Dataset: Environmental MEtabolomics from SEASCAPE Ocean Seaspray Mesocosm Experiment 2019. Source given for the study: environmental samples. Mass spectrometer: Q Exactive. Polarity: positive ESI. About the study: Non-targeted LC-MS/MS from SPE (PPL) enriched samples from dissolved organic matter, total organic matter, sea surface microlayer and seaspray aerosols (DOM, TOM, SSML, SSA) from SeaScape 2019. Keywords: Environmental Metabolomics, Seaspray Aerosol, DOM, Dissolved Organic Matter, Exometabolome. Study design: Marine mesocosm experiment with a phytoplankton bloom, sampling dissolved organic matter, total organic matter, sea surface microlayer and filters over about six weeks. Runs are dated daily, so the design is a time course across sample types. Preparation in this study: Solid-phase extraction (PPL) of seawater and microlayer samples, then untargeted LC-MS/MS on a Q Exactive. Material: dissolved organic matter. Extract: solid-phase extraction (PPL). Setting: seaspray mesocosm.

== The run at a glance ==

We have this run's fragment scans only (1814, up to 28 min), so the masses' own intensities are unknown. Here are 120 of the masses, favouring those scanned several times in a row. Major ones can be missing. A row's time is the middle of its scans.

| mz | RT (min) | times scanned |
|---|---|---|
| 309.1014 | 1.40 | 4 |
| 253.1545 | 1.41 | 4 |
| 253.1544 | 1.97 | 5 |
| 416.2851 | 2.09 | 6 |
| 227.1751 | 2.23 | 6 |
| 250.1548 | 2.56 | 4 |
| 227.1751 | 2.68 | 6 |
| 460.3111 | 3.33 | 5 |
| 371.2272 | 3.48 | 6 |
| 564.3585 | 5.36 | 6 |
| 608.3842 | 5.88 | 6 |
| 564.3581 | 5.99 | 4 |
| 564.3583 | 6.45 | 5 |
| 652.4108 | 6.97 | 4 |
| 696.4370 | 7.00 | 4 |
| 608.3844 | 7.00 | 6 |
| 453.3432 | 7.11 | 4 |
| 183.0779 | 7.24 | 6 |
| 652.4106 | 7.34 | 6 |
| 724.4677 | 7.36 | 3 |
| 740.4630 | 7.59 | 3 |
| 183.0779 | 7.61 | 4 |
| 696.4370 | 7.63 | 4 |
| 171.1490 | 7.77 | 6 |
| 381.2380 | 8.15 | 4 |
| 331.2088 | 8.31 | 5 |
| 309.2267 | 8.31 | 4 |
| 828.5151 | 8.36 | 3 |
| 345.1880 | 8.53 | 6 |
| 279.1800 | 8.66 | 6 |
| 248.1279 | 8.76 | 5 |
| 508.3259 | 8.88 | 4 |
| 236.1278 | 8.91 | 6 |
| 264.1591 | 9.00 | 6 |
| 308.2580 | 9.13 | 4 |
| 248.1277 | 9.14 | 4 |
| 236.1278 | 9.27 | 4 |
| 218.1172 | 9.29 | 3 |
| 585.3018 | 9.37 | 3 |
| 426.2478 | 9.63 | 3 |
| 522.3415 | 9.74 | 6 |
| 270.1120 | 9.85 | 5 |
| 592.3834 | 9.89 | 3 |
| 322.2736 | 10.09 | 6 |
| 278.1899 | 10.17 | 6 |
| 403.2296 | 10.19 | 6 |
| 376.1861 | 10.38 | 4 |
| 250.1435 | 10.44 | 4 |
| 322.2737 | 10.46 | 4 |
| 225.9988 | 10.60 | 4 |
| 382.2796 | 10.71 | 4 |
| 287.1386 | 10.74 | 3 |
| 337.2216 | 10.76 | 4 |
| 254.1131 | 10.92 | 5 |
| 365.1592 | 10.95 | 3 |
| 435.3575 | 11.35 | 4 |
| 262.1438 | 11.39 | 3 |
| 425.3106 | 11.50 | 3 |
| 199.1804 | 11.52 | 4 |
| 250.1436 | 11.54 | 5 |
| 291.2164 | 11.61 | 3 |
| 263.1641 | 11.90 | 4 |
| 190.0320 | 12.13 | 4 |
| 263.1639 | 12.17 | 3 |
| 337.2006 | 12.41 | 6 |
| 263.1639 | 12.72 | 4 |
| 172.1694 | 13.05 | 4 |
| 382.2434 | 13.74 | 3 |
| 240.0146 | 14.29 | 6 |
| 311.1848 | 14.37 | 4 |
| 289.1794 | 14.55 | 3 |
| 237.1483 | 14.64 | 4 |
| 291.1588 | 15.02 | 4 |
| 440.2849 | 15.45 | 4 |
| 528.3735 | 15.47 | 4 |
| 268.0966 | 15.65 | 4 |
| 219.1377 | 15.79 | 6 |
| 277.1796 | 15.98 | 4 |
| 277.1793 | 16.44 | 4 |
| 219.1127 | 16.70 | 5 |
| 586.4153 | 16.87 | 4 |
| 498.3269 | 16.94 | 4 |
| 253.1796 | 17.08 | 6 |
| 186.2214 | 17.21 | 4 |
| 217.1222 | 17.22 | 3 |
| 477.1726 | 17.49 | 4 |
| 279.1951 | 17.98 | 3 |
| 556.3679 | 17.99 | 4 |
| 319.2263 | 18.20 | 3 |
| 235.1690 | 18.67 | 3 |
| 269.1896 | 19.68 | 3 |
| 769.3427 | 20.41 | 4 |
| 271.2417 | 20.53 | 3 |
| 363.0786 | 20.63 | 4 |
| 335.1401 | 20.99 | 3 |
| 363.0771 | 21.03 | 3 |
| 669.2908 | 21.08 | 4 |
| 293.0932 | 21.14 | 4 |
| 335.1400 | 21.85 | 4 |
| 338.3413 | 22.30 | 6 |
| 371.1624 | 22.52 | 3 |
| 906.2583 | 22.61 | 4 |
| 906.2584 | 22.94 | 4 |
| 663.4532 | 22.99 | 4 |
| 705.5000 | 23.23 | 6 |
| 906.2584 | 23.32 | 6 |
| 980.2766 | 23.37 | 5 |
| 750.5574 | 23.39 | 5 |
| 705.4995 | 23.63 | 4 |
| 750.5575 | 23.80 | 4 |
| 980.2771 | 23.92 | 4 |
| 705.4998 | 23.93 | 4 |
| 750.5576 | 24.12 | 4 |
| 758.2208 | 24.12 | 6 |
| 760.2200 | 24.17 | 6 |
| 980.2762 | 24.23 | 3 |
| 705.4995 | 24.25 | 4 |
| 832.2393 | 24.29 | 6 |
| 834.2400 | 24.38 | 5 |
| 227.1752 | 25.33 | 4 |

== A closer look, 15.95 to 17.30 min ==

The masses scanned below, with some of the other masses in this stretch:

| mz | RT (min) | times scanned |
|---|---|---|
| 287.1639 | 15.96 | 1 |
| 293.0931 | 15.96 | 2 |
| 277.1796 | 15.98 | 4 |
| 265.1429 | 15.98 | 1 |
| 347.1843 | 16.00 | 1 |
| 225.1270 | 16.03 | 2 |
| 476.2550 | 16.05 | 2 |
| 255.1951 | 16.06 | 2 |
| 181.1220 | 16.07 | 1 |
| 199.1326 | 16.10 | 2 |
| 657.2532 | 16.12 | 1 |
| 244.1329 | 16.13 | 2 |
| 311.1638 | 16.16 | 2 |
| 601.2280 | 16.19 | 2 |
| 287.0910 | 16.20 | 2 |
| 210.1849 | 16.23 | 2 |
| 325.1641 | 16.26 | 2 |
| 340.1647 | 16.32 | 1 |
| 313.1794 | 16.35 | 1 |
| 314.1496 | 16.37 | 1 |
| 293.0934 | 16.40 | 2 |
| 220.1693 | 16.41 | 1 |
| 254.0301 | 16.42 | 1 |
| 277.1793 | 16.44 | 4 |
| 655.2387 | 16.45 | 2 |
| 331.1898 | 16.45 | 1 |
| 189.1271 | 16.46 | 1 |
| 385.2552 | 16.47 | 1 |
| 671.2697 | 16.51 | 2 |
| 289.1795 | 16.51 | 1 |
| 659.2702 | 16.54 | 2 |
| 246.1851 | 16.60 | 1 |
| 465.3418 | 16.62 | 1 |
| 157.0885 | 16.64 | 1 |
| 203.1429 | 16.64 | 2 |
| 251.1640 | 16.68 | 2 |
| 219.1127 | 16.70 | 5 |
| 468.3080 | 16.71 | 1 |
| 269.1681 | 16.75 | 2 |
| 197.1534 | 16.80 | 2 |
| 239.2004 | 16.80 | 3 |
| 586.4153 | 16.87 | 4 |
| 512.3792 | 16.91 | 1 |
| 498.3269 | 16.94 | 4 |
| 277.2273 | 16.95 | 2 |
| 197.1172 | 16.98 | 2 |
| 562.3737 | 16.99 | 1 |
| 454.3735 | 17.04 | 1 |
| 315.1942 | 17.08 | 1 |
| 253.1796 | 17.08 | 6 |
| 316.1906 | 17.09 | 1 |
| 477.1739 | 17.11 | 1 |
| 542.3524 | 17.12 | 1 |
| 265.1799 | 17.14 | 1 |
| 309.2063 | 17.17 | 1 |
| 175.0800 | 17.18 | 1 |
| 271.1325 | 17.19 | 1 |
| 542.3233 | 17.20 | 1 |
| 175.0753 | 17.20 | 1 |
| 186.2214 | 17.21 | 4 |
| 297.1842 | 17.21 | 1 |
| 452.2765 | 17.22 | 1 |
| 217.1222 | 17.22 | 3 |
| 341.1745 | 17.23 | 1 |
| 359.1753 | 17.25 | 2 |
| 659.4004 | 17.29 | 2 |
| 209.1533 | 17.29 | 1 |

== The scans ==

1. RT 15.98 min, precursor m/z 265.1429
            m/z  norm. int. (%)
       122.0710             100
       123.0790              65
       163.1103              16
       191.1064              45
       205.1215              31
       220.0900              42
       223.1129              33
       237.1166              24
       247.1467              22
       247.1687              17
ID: Composition C15H21O4+; not identified further. This scan alone may not settle the call.

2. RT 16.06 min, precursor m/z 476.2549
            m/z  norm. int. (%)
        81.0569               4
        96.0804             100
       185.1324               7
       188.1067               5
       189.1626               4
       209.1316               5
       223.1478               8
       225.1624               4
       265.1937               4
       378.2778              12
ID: Losses from the precursor: H3PO4 to 378.2778. Small ions: 96.0804 C6H10N+.

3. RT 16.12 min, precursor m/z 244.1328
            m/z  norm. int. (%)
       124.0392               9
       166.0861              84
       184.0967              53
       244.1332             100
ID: C15H18NO2+; most likely C15H17NO2 as [M+H]+. No structure assigned. Estimated probability 0.73.
Assigned peaks:
  124.0392 C6H6NO2+ loss of C9H12
  166.0861 C9H12NO2+ loss of C6H6
  244.1332 C15H18NO2+ precursor

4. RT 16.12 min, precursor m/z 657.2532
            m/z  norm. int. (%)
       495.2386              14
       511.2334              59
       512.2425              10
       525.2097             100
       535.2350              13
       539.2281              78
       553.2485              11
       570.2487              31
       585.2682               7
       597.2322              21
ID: Losses from the precursor: C2H4O2 to 597.2322, C5H8O4 to 525.2097.

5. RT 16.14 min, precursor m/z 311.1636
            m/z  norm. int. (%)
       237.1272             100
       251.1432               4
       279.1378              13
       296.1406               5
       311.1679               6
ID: Composition C20H23O3+; not identified further. Estimated probability 1.00.
Assigned peaks:
  237.1272 C17H17O+ loss of C3H6O2
  251.1432 C18H19O+ loss of C2H4O2
  279.1378 C19H19O2+ loss of CH4O

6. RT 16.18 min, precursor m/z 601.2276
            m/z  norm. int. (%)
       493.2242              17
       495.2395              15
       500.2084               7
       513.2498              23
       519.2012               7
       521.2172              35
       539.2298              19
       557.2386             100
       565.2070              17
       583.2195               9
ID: C32H33N4O8+; most likely C32H32N4O8 as [M+H]+. No structure assigned. Estimated probability 0.82.
Assigned peaks:
  495.2395 C30H31N4O3+ loss of C2H2O5
  513.2498 C30H33N4O4+ loss of C2O4
  557.2386 C31H33N4O6+ loss of CO2
  565.2070 C32H29N4O6+ loss of 2 H2O

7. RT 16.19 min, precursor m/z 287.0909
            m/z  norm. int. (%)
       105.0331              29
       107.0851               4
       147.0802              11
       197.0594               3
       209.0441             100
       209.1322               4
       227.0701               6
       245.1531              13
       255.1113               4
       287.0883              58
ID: Candidate ion formulas, none certain: C16H15O5+, score 0.87. The first would be C16H14O5 as [M+H]+. If C16H15O5+: fragment formulas: 227.0701 C14H11O3+, 209.0441 C10H9O5+, 147.0802 C10H11O+, 105.0331 C7H5O+. Losses from the precursor: C6H6 to 209.0441.

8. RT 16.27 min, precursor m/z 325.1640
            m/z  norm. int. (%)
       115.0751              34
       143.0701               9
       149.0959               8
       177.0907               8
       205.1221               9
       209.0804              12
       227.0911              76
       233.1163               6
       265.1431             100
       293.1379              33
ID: C17H25O6+; most likely C17H24O6 as [M+H]+. No structure assigned. Estimated probability 0.88.
Assigned peaks:
  115.0751 C6H11O2+
  143.0701 C7H11O3+ loss of C10H14O3
  149.0959 C10H13O+ loss of C7H12O5
  177.0907 C11H13O2+ loss of C6H12O4
  205.1221 C13H17O2+ loss of C4H8O4
  209.0804 C11H13O4+ loss of C6H12O2
  227.0911 C11H15O5+ loss of C6H10O
  233.1163 C14H17O3+ loss of C3H8O3
  265.1431 C15H21O4+ loss of C2H4O2
  293.1379 C16H21O5+ loss of CH4O

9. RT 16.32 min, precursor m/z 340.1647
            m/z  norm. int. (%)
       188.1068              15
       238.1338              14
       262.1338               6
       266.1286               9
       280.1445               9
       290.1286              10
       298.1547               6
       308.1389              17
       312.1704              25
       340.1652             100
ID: C19H22N3O3+; most likely C19H21N3O3 as [M+H]+. No structure assigned. Estimated probability 0.86.
Assigned peaks:
  188.1068 C12H14NO+ loss of C7H8N2O2
  238.1338 C15H16N3+ loss of C4H6O3
  262.1338 C17H16N3+ loss of C2H6O3
  266.1286 C16H16N3O+ loss of C3H6O2
  280.1445 C17H18N3O+ loss of C2H4O2
  290.1286 C18H16N3O+
  298.1547 C17H20N3O2+ loss of C2H2O
  308.1389 C18H18N3O2+ loss of CH4O
  312.1704 C18H22N3O2+ loss of CO
  340.1652 C19H22N3O3+ precursor

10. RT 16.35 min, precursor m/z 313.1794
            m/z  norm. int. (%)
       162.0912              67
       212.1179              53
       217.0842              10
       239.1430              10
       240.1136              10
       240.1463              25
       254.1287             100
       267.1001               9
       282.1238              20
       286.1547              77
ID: Composition C20H25O3+; not identified further. This scan alone may not settle the call.

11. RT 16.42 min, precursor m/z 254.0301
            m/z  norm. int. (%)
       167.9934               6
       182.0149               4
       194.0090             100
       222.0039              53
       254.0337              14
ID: [M+H]+ of C11H11NO2S2; best candidate, uncertain: methyl 2-(1,3-benzothiazol-2-ylsulfanyl)propanoate, COC(=O)C(C)Sc1nc2ccccc2s1. Estimated probability 0.50.
Ranked candidates for C11H11NO2S2 [M+H]+:
  methyl 2-(1,3-benzothiazol-2-ylsulfanyl)propanoate, COC(=O)C(C)Sc1nc2ccccc2s1 (0.50)
  other (0.50)
Assigned peaks:
  167.9934 C7H6NS2+ loss of C4H6O2
  194.0090 C9H8NS2+ loss of C2H4O2
  222.0039 C10H8NOS2+ loss of CH4O

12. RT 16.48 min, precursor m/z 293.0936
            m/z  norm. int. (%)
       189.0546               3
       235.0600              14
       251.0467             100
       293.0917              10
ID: C15H18O4P+; most likely C15H17O4P as [M+H]+. No structure assigned. Estimated probability 0.98.
Ranked candidates for C15H17O4P [M+H]+:
  Isopropyl diphenyl phosphate, CC(C)OP(=O)(Oc1ccccc1)Oc1ccccc1 (0.17)
  other (0.83)
Assigned peaks:
  251.0467 C12H12O4P+ loss of C3H6
  293.0917 C15H18O4P+ precursor

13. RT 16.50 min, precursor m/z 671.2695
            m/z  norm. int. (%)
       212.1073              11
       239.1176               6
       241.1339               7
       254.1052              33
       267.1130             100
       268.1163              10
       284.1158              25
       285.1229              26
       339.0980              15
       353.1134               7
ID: Best ion formula, uncertain: C36H39N4O9+. Estimated probability 0.58.
Assigned peaks:
  212.1073 C14H14NO+
  239.1176 C15H15N2O+
  241.1339 C15H17N2O+
  254.1052 C15H14N2O2+•
  267.1130 C16H15N2O2+
  284.1158 C16H16N2O3+•
  285.1229 C16H17N2O3+
  353.1134 C19H17N2O5+

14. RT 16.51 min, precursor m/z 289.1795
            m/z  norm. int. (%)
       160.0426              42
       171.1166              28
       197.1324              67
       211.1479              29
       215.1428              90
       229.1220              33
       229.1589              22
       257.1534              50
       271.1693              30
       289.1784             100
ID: Composition C18H25O3+; not identified further. Estimated probability 1.00.
Assigned peaks:
  171.1166 C13H15+ loss of C5H10O3
  197.1324 C15H17+ loss of C3H8O3
  211.1479 C16H19+ loss of C2H6O3
  215.1428 C15H19O+ loss of C3H6O2
  229.1220 C15H17O2+ loss of C3H8O
  229.1589 C16H21O+ loss of C2H4O2
  257.1534 C17H21O2+ loss of CH4O
  271.1693 C18H23O2+ loss of H2O
  289.1784 C18H25O3+ precursor

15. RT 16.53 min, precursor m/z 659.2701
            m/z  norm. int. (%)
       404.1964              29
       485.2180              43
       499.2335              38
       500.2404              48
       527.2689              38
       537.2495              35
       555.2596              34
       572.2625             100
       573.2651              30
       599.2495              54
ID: C35H39N4O9+; most likely C35H38N4O9 as [M+H]+. No structure assigned. Estimated probability 0.76.
Assigned peaks:
  404.1964 C24H26N3O3+
  485.2180 C28H29N4O4+ loss of C7H10O5
  499.2335 C29H31N4O4+ loss of C6H8O5
  537.2495 C32H33N4O4+ loss of C3H6O5
  555.2596 C32H35N4O5+ loss of C3H4O4
  572.2625 C34H38NO7+ loss of CHN3O2
  599.2495 C33H35N4O7+ loss of C2H4O2

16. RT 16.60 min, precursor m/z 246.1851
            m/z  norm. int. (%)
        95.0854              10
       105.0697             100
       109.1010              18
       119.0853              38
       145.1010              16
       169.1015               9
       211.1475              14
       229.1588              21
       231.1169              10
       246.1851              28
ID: Composition C16H24NO+; not identified further. Estimated probability 1.00.
Assigned peaks:
  95.0854 C7H11+ loss of C9H13NO
  105.0697 C8H9+ loss of C8H15NO
  109.1010 C8H13+ loss of C8H11NO
  119.0853 C9H11+ loss of C7H13NO
  145.1010 C11H13+ loss of C5H11NO
  169.1015 C13H13+
  211.1475 C16H19+ loss of H2O + NH3
  229.1588 C16H21O+ loss of NH3
  246.1851 C16H24NO+ precursor

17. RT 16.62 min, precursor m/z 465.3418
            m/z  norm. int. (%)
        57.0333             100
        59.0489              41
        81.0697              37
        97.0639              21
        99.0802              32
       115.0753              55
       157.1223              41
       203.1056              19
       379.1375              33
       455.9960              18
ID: Best ion formula, uncertain: C24H49O8+. Estimated probability 0.60.
Assigned peaks:
  57.0333 C3H5O+
  59.0489 C3H7O+
  81.0697 C6H9+
  97.0639 C6H9O+
  99.0802 C6H11O+
  115.0753 C6H11O2+
  157.1223 C9H17O2+
  203.1056 C13H15O2+

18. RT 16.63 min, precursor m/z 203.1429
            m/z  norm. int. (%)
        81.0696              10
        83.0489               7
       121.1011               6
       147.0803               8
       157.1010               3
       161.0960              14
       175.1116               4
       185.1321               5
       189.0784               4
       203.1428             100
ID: Composition C14H19O+; not identified further. Estimated probability 1.00.
Assigned peaks:
  81.0696 C6H9+ loss of C8H10O
  83.0489 C5H7O+ loss of C9H12
  121.1011 C9H13+ loss of C5H6O
  147.0803 C10H11O+ loss of C4H8
  157.1010 C12H13+ loss of C2H6O
  161.0960 C11H13O+ loss of C3H6
  175.1116 C12H15O+ loss of C2H4
  185.1321 C14H17+ loss of H2O
  203.1428 C14H19O+ precursor

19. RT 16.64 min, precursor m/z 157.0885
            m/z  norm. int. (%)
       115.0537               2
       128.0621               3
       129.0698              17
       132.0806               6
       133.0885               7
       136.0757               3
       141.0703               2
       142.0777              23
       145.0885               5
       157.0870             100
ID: Small ions: 129.0698 C10H9+, 115.0537 C9H7+.

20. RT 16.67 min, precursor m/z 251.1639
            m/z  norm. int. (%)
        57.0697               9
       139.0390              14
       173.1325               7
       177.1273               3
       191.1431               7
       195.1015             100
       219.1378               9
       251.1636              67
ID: Composition C15H23O3+; not identified further. Estimated probability 1.00.
Assigned peaks:
  57.0697 C4H9+ loss of C11H14O3
  139.0390 C7H7O3+ loss of C8H16
  173.1325 C13H17+ loss of C2H6O3
  191.1431 C13H19O+ loss of C2H4O2
  195.1015 C11H15O3+ loss of C4H8
  219.1378 C14H19O2+ loss of CH4O
  251.1636 C15H23O3+ precursor

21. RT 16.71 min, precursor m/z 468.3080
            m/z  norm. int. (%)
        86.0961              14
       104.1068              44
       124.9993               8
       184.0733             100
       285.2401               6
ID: lysophosphatidylcholine; LPC 14:0; C22H46NO7P; [M+H]+.
Assigned peaks:
  86.0961 C5H12N+
  104.1068 C5H14NO+
  124.9993 C2H6O4P+
  184.0733 C5H15NO4P+

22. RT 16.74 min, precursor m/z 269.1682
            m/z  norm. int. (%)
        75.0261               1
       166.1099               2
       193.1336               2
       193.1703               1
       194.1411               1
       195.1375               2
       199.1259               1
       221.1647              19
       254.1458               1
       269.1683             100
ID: Best ion formula, uncertain: C14H25N2OS+. Estimated probability 0.51.
Assigned peaks:
  75.0261 C3H7S+ loss of C11H18N2O
  193.1336 C11H17N2O+ loss of C3H8S
  193.1703 C12H21N2+ loss of C2H4OS
  199.1259 C10H19N2S+ loss of C4H6O
  221.1647 C13H21N2O+ loss of CH4S
  269.1683 C14H25N2OS+ precursor

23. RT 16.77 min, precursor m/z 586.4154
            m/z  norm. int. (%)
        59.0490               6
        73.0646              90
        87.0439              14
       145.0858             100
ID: C28H60NO11+; most likely C28H56O11 as [M+NH4]+. No structure assigned. Estimated probability 0.77.
Assigned peaks:
  59.0490 C3H7O+
  73.0646 C4H9O+
  87.0439 C4H7O2+
  145.0858 C7H13O3+

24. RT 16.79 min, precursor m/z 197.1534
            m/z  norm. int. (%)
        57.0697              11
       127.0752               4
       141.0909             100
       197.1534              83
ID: C12H21O2+; most likely C12H20O2 as [M+H]+. No structure assigned. Estimated probability 0.89.
Assigned peaks:
  57.0697 C4H9+ loss of C8H12O2
  127.0752 C7H11O2+ loss of C5H10
  141.0909 C8H13O2+ loss of C4H8
  197.1534 C12H21O2+ precursor

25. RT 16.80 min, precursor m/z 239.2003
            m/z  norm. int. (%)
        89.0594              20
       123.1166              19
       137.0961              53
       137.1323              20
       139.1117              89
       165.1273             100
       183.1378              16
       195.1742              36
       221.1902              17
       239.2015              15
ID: Composition C15H27O2+; not identified further. Estimated probability 1.00.
Assigned peaks:
  123.1166 C9H15+ loss of C6H12O2
  137.0961 C9H13O+ loss of C6H14O
  137.1323 C10H17+ loss of C5H10O2
  139.1117 C9H15O+ loss of C6H12O
  165.1273 C11H17O+ loss of C4H10O
  183.1378 C11H19O2+ loss of C4H8
  195.1742 C13H23O+ loss of C2H4O
  221.1902 C15H25O+ loss of H2O
  239.2015 C15H27O2+ precursor

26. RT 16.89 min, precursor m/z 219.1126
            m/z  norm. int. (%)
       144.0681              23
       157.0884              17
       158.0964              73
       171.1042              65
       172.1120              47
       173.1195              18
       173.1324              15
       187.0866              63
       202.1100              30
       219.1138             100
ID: C12H15N2O2+; most likely C12H14N2O2 as [M+H]+. No structure assigned. Estimated probability 0.94.
Assigned peaks:
  144.0681 C9H8N2+•
  157.0884 C11H11N+•
  158.0964 C11H12N+ loss of CH3NO2
  187.0866 C11H11N2O+ loss of CH4O
  202.1100 C12H14N2O+•
  219.1138 C12H15N2O2+ precursor

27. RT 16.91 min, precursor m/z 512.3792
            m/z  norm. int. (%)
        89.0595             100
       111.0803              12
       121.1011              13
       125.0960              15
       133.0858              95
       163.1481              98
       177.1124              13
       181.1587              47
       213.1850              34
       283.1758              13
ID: Candidate ion formulas, none certain: C25H54NO9+, score 0.46. Small ions: 163.1481 C12H19+, 133.0858 C6H13O3+, 125.0960 C8H13O+, 121.1011 C9H13+, 111.0803 C7H11O+, 89.0595 C4H9O2+. Commonly read as 133.0858 (polyethylene glycol unit), 89.0595 (polyethylene glycol unit), though other structures fit.

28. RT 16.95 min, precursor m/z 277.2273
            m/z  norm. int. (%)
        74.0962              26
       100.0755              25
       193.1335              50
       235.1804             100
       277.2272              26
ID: [M+H]+ of C17H28N2O; best candidate, uncertain: 3-[2,6-di(propan-2-yl)phenyl]-1,1-diethylurea, CCN(CC)C(=O)Nc1c(C(C)C)cccc1C(C)C. Estimated probability 0.66. Class: Benzene and substituted derivatives.
Ranked candidates for C17H28N2O [M+H]+:
  3-[2,6-di(propan-2-yl)phenyl]-1,1-diethylurea, CCN(CC)C(=O)Nc1c(C(C)C)cccc1C(C)C (0.66)
  other (0.34)
Assigned peaks:
  74.0962 C4H12N+
  100.0755 C5H10NO+ loss of C12H19N
  193.1335 C11H17N2O+ loss of C6H12
  235.1804 C14H23N2O+ loss of C3H6
  277.2272 C17H29N2O+ precursor

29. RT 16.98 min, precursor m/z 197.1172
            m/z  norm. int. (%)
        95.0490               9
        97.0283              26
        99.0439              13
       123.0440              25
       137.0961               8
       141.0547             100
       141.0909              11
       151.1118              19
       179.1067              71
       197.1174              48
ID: Composition C11H17O3+; not identified further. Estimated probability 1.00.
Assigned peaks:
  95.0490 C6H7O+ loss of C5H10O2
  97.0283 C5H5O2+ loss of C6H12O
  99.0439 C5H7O2+ loss of C6H10O
  123.0440 C7H7O2+ loss of C4H10O
  137.0961 C9H13O+ loss of C2H4O2
  141.0547 C7H9O3+ loss of C4H8
  141.0909 C8H13O2+ loss of C3H4O
  151.1118 C10H15O+ loss of CH2O2
  179.1067 C11H15O2+ loss of H2O
  197.1174 C11H17O3+ precursor

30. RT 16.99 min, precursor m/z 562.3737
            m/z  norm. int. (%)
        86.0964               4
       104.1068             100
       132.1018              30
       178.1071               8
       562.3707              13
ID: Tentatively LDGCC 22:6, CCC=CCC=CCC=CCC=CCC=CCC=CCCC(=O)OCC(O)COC(OCC[N+](C)(C)C)C(=O)[O-] or a related isomer (C32H51NO7, [M+H]+). Estimated probability 0.66.
Assigned peaks:
  86.0964 C5H12N+
  104.1068 C5H14NO+
  132.1018 C6H14NO2+
  178.1071 C7H16NO4+
  562.3707 C32H52NO7+ precursor

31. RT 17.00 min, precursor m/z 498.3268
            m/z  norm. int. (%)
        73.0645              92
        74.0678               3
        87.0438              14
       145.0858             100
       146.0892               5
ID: C23H48NO10+; most likely C23H44O10 as [M+NH4]+. No structure assigned. Estimated probability 0.91.
Assigned peaks:
  73.0645 C4H9O+
  87.0438 C4H7O2+
  145.0858 C7H13O3+

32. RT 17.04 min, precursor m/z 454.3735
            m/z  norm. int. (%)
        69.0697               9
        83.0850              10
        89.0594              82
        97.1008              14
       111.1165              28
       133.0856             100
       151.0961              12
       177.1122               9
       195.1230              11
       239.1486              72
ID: Tentatively CCCCCCCCCCCOCCOCCOCCOCCOCCOCCO or a related isomer (C23H48O7, [M+NH4]+). Estimated probability 0.53.
Assigned peaks:
  69.0697 C5H9+
  83.0850 C6H11+
  89.0594 C4H9O2+
  97.1008 C7H13+
  111.1165 C8H15+
  133.0856 C6H13O3+
  151.0961 C6H15O4+
  177.1122 C8H17O4+
  195.1230 C8H19O5+
  239.1486 C10H23O6+

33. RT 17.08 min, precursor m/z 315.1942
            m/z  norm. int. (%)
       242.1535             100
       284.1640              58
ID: Best ion formula, uncertain: C20H27O3+. This scan alone may not settle the call. Much of the strong signal is not assigned to this ion.

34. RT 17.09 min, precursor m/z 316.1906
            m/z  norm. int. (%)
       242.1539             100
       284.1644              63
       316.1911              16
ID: Best ion formula, uncertain: C19H26NO3+. Estimated probability 0.83.
Assigned peaks:
  242.1539 C16H20NO+ loss of C3H6O2
  284.1644 C18H22NO2+ loss of CH4O
  316.1911 C19H26NO3+ precursor

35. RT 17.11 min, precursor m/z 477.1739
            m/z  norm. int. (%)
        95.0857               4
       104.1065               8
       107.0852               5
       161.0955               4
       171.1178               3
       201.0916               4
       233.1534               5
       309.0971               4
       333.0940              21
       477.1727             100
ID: Small ions: 107.0852 C8H11+, 104.1065 C5H14NO+, 95.0857 C7H11+. Commonly read as 104.1065 (choline), though other structures fit.

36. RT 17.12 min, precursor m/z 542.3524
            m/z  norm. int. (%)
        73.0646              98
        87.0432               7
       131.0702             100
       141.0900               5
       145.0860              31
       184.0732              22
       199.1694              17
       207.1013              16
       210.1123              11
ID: C25H52NO11+; most likely C25H48O11 as [M+NH4]+. No structure assigned. Estimated probability 0.91.
Assigned peaks:
  73.0646 C4H9O+
  87.0432 C4H7O2+
  131.0702 C6H11O3+
  141.0900 C8H13O2+
  145.0860 C7H13O3+
  199.1694 C12H23O2+
  207.1013 C12H15O3+
  210.1123 C11H16NO3+

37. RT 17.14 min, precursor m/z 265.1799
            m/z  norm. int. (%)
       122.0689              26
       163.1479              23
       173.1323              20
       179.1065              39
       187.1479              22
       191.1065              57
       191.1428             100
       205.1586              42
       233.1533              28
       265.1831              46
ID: Composition C16H25O3+; not identified further. Estimated probability 0.99.
Assigned peaks:
  163.1479 C12H19+ loss of C4H6O3
  173.1323 C13H17+ loss of C3H8O3
  179.1065 C11H15O2+ loss of C5H10O
  187.1479 C14H19+ loss of C2H6O3
  191.1065 C12H15O2+ loss of C4H10O
  191.1428 C13H19O+ loss of C3H6O2
  205.1586 C14H21O+ loss of C2H4O2
  233.1533 C15H21O2+ loss of CH4O

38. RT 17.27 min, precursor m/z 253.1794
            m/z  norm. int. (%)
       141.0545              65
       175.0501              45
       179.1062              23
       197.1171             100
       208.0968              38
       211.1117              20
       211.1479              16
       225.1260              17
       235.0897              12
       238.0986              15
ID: Composition C15H25O3+; not identified further. This scan alone may not settle the call.

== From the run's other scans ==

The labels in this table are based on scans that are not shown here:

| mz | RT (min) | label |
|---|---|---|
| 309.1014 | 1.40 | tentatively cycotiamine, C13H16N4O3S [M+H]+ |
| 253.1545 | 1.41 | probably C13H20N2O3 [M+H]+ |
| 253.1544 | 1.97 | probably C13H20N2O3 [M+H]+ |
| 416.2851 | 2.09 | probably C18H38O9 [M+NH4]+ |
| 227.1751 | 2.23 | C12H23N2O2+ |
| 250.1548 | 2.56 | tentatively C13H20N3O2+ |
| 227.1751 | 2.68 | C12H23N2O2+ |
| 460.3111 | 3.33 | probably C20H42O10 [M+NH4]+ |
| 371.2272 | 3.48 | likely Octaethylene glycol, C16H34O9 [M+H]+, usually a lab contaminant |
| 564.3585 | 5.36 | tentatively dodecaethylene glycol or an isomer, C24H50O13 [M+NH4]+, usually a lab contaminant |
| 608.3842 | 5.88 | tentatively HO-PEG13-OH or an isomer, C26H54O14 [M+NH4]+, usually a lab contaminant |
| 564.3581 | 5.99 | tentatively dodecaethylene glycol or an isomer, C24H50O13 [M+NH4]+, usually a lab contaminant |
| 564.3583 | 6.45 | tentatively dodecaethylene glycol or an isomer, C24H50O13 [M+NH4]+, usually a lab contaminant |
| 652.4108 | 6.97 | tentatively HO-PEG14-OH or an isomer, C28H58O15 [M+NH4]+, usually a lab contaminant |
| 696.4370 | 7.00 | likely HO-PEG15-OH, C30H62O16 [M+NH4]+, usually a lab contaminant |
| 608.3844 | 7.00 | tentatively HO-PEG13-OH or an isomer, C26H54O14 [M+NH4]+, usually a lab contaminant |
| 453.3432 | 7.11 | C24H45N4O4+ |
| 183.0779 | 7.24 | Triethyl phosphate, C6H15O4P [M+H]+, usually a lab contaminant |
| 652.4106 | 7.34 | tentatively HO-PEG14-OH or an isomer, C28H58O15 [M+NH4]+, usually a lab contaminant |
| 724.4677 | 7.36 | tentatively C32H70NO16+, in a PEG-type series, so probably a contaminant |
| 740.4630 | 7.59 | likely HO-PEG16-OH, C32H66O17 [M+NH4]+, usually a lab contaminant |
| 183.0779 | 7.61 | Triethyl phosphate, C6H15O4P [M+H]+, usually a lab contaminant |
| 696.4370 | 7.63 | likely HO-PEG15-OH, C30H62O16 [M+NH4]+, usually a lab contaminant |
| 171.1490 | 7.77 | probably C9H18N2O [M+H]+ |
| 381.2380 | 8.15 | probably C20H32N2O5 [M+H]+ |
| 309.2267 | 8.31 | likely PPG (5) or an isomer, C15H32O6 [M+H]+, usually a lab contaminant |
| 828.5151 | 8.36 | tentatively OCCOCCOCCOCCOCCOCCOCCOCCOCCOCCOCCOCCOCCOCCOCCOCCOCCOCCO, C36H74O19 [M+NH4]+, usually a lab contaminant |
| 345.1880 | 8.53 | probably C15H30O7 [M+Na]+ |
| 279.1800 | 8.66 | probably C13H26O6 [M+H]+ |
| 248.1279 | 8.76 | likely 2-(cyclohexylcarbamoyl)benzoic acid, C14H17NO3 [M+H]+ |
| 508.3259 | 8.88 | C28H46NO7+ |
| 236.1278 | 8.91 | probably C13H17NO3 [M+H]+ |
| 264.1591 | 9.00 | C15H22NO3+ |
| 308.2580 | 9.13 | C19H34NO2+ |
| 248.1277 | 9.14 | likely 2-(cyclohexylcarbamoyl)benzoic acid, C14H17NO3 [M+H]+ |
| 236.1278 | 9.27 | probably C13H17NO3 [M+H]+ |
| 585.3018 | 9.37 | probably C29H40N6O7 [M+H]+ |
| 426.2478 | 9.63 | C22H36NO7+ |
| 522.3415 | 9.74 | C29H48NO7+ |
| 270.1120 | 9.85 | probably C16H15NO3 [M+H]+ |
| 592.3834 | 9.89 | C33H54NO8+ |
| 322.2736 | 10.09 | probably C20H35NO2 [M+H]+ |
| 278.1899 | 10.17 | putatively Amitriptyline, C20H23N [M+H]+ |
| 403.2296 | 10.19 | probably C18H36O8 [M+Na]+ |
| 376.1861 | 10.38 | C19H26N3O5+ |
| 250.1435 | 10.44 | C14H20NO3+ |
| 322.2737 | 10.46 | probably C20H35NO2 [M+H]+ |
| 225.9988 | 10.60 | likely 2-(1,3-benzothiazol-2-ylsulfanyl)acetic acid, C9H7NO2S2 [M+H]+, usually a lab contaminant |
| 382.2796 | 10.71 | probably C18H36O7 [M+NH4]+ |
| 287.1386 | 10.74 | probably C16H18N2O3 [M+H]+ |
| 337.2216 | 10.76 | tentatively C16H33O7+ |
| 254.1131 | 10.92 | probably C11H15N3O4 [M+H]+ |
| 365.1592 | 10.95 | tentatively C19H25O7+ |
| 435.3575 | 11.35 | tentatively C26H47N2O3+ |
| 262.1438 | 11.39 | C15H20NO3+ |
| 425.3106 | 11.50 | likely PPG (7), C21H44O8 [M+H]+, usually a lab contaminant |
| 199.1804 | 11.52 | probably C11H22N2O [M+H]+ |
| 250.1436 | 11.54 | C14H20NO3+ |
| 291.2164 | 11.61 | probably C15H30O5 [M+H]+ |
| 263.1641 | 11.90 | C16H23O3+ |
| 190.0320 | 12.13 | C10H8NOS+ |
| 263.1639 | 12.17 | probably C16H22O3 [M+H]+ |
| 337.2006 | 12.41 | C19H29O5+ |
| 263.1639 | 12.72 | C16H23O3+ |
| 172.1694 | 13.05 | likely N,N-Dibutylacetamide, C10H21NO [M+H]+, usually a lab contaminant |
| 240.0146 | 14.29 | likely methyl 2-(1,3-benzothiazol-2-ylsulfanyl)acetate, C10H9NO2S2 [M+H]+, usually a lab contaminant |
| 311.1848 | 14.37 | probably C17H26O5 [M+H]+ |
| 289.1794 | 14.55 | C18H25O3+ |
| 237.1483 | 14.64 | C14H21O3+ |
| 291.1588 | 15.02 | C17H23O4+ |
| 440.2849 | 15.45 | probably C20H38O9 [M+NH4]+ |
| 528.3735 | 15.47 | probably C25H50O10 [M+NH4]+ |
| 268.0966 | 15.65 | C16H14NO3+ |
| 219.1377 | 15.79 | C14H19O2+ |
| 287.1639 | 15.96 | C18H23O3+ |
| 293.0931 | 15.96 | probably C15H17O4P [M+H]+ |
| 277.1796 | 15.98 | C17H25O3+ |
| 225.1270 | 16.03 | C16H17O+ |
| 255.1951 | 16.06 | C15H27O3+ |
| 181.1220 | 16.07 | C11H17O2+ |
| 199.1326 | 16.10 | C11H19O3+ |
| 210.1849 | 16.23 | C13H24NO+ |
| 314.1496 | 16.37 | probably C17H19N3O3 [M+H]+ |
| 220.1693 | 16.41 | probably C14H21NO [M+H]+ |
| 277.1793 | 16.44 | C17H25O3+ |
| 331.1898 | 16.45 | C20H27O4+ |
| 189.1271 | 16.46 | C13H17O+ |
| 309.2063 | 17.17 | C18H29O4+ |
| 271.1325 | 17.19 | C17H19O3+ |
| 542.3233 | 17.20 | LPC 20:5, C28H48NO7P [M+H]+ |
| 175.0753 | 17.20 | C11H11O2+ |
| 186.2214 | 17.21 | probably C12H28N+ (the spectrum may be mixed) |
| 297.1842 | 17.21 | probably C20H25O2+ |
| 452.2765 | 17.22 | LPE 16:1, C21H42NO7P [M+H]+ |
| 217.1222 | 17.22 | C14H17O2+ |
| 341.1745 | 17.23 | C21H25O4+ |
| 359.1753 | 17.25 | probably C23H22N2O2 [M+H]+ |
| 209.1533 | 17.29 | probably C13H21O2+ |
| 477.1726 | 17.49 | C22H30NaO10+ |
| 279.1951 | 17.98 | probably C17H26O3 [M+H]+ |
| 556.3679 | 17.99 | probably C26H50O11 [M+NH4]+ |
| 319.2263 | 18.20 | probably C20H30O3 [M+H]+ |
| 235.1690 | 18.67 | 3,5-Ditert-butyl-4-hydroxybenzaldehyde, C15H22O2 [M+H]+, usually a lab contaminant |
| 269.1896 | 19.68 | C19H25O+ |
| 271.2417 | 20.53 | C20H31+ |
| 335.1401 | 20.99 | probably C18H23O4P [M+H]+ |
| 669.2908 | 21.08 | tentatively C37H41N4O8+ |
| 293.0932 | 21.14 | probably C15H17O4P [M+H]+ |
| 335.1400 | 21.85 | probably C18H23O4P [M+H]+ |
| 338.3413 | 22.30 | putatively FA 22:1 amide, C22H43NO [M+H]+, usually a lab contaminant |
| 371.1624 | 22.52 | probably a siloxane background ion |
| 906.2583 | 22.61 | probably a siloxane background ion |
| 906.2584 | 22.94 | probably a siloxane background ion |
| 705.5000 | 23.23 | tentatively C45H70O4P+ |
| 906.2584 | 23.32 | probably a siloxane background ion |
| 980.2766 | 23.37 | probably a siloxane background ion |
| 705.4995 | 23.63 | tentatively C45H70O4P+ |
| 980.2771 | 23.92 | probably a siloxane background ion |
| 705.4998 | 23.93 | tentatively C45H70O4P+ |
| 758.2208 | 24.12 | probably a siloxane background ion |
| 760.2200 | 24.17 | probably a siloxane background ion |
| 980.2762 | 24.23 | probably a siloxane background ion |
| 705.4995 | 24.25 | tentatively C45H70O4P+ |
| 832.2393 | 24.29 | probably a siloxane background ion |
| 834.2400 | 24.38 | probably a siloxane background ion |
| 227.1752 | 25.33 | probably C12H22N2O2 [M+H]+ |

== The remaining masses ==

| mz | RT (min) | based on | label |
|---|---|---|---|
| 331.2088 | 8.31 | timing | probably [M+Na]+ of the molecule that gives 309.2267 (likely PPG (5) or an isomer), usually a lab contaminant |
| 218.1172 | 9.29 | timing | probably [M+H-H2O]+ of the molecule that gives 236.1278 (C13H17NO3) |
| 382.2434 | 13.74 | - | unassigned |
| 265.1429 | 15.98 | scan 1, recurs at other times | probably C15H21O4+ (perhaps background, or a peak's tail) |
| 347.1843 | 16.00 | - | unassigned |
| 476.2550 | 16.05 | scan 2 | unassigned |
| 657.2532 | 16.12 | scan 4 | unassigned |
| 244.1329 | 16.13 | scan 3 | probably C15H17NO2 [M+H]+ |
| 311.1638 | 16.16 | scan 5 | C20H23O3+ |
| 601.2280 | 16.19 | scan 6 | probably C32H32N4O8 [M+H]+ |
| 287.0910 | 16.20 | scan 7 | unassigned |
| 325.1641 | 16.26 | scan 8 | probably C17H24O6 [M+H]+ |
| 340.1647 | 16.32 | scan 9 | probably C19H21N3O3 [M+H]+ |
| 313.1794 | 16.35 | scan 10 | probably C20H25O3+ |
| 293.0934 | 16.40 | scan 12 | probably C15H17O4P [M+H]+ |
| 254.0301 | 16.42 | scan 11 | tentatively methyl 2-(1,3-benzothiazol-2-ylsulfanyl)propanoate, C11H11NO2S2 [M+H]+ |
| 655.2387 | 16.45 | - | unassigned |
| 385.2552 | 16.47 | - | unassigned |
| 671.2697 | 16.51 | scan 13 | tentatively C36H39N4O9+ |
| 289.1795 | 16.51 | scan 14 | C18H25O3+ |
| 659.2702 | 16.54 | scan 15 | probably C35H38N4O9 [M+H]+ |
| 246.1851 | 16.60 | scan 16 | C16H24NO+ |
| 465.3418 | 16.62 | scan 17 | tentatively C24H49O8+ |
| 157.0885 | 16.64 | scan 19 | unassigned |
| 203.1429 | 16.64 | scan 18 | C14H19O+ |
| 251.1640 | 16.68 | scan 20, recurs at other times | C15H23O3+ (perhaps background, or a peak's tail) |
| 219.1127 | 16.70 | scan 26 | probably C12H14N2O2 [M+H]+ |
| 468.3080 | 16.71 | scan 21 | LPC 14:0, C22H46NO7P [M+H]+ |
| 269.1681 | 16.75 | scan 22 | tentatively C14H25N2OS+ |
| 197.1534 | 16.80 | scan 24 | probably C12H20O2 [M+H]+ |
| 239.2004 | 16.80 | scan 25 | C15H27O2+ |
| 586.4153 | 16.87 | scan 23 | probably C28H56O11 [M+NH4]+ |
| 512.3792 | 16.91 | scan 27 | unassigned |
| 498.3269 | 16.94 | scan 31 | probably C23H44O10 [M+NH4]+ |
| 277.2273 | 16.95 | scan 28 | tentatively 3-[2,6-di(propan-2-yl)phenyl]-1,1-diethylurea, C17H28N2O [M+H]+ |
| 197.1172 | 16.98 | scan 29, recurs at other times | C11H17O3+ (perhaps background, or a peak's tail) |
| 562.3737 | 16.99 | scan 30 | tentatively LDGCC 22:6 or an isomer, C32H51NO7 [M+H]+ |
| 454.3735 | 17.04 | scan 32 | tentatively CCCCCCCCCCCOCCOCCOCCOCCOCCOCCO or an isomer, C23H48O7 [M+NH4]+, usually a lab contaminant |
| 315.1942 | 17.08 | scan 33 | tentatively C20H27O3+ (the spectrum may be mixed) |
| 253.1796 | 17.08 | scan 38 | probably C15H25O3+ |
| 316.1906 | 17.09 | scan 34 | tentatively C19H26NO3+ |
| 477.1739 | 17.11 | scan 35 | unassigned |
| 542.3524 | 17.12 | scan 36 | probably C25H48O11 [M+NH4]+ |
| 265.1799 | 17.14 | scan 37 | C16H25O3+ |
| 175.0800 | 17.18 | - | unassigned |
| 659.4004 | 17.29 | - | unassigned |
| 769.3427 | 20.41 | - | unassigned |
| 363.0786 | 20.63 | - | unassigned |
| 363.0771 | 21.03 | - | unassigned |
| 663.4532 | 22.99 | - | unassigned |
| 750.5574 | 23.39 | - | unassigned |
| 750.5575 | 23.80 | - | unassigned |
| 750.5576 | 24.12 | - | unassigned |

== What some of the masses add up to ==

- At 8.31 min, 2 masses probably come from one molecule, likely PPG (5) or an isomer (C15H32O6), usually a lab contaminant: 309.2267 [M+H]+ and 331.2088 [M+Na]+.
- At 9.27 min, 2 masses probably come from one molecule, C13H17NO3: 236.1278 [M+H]+ and 218.1172 [M+H-H2O]+.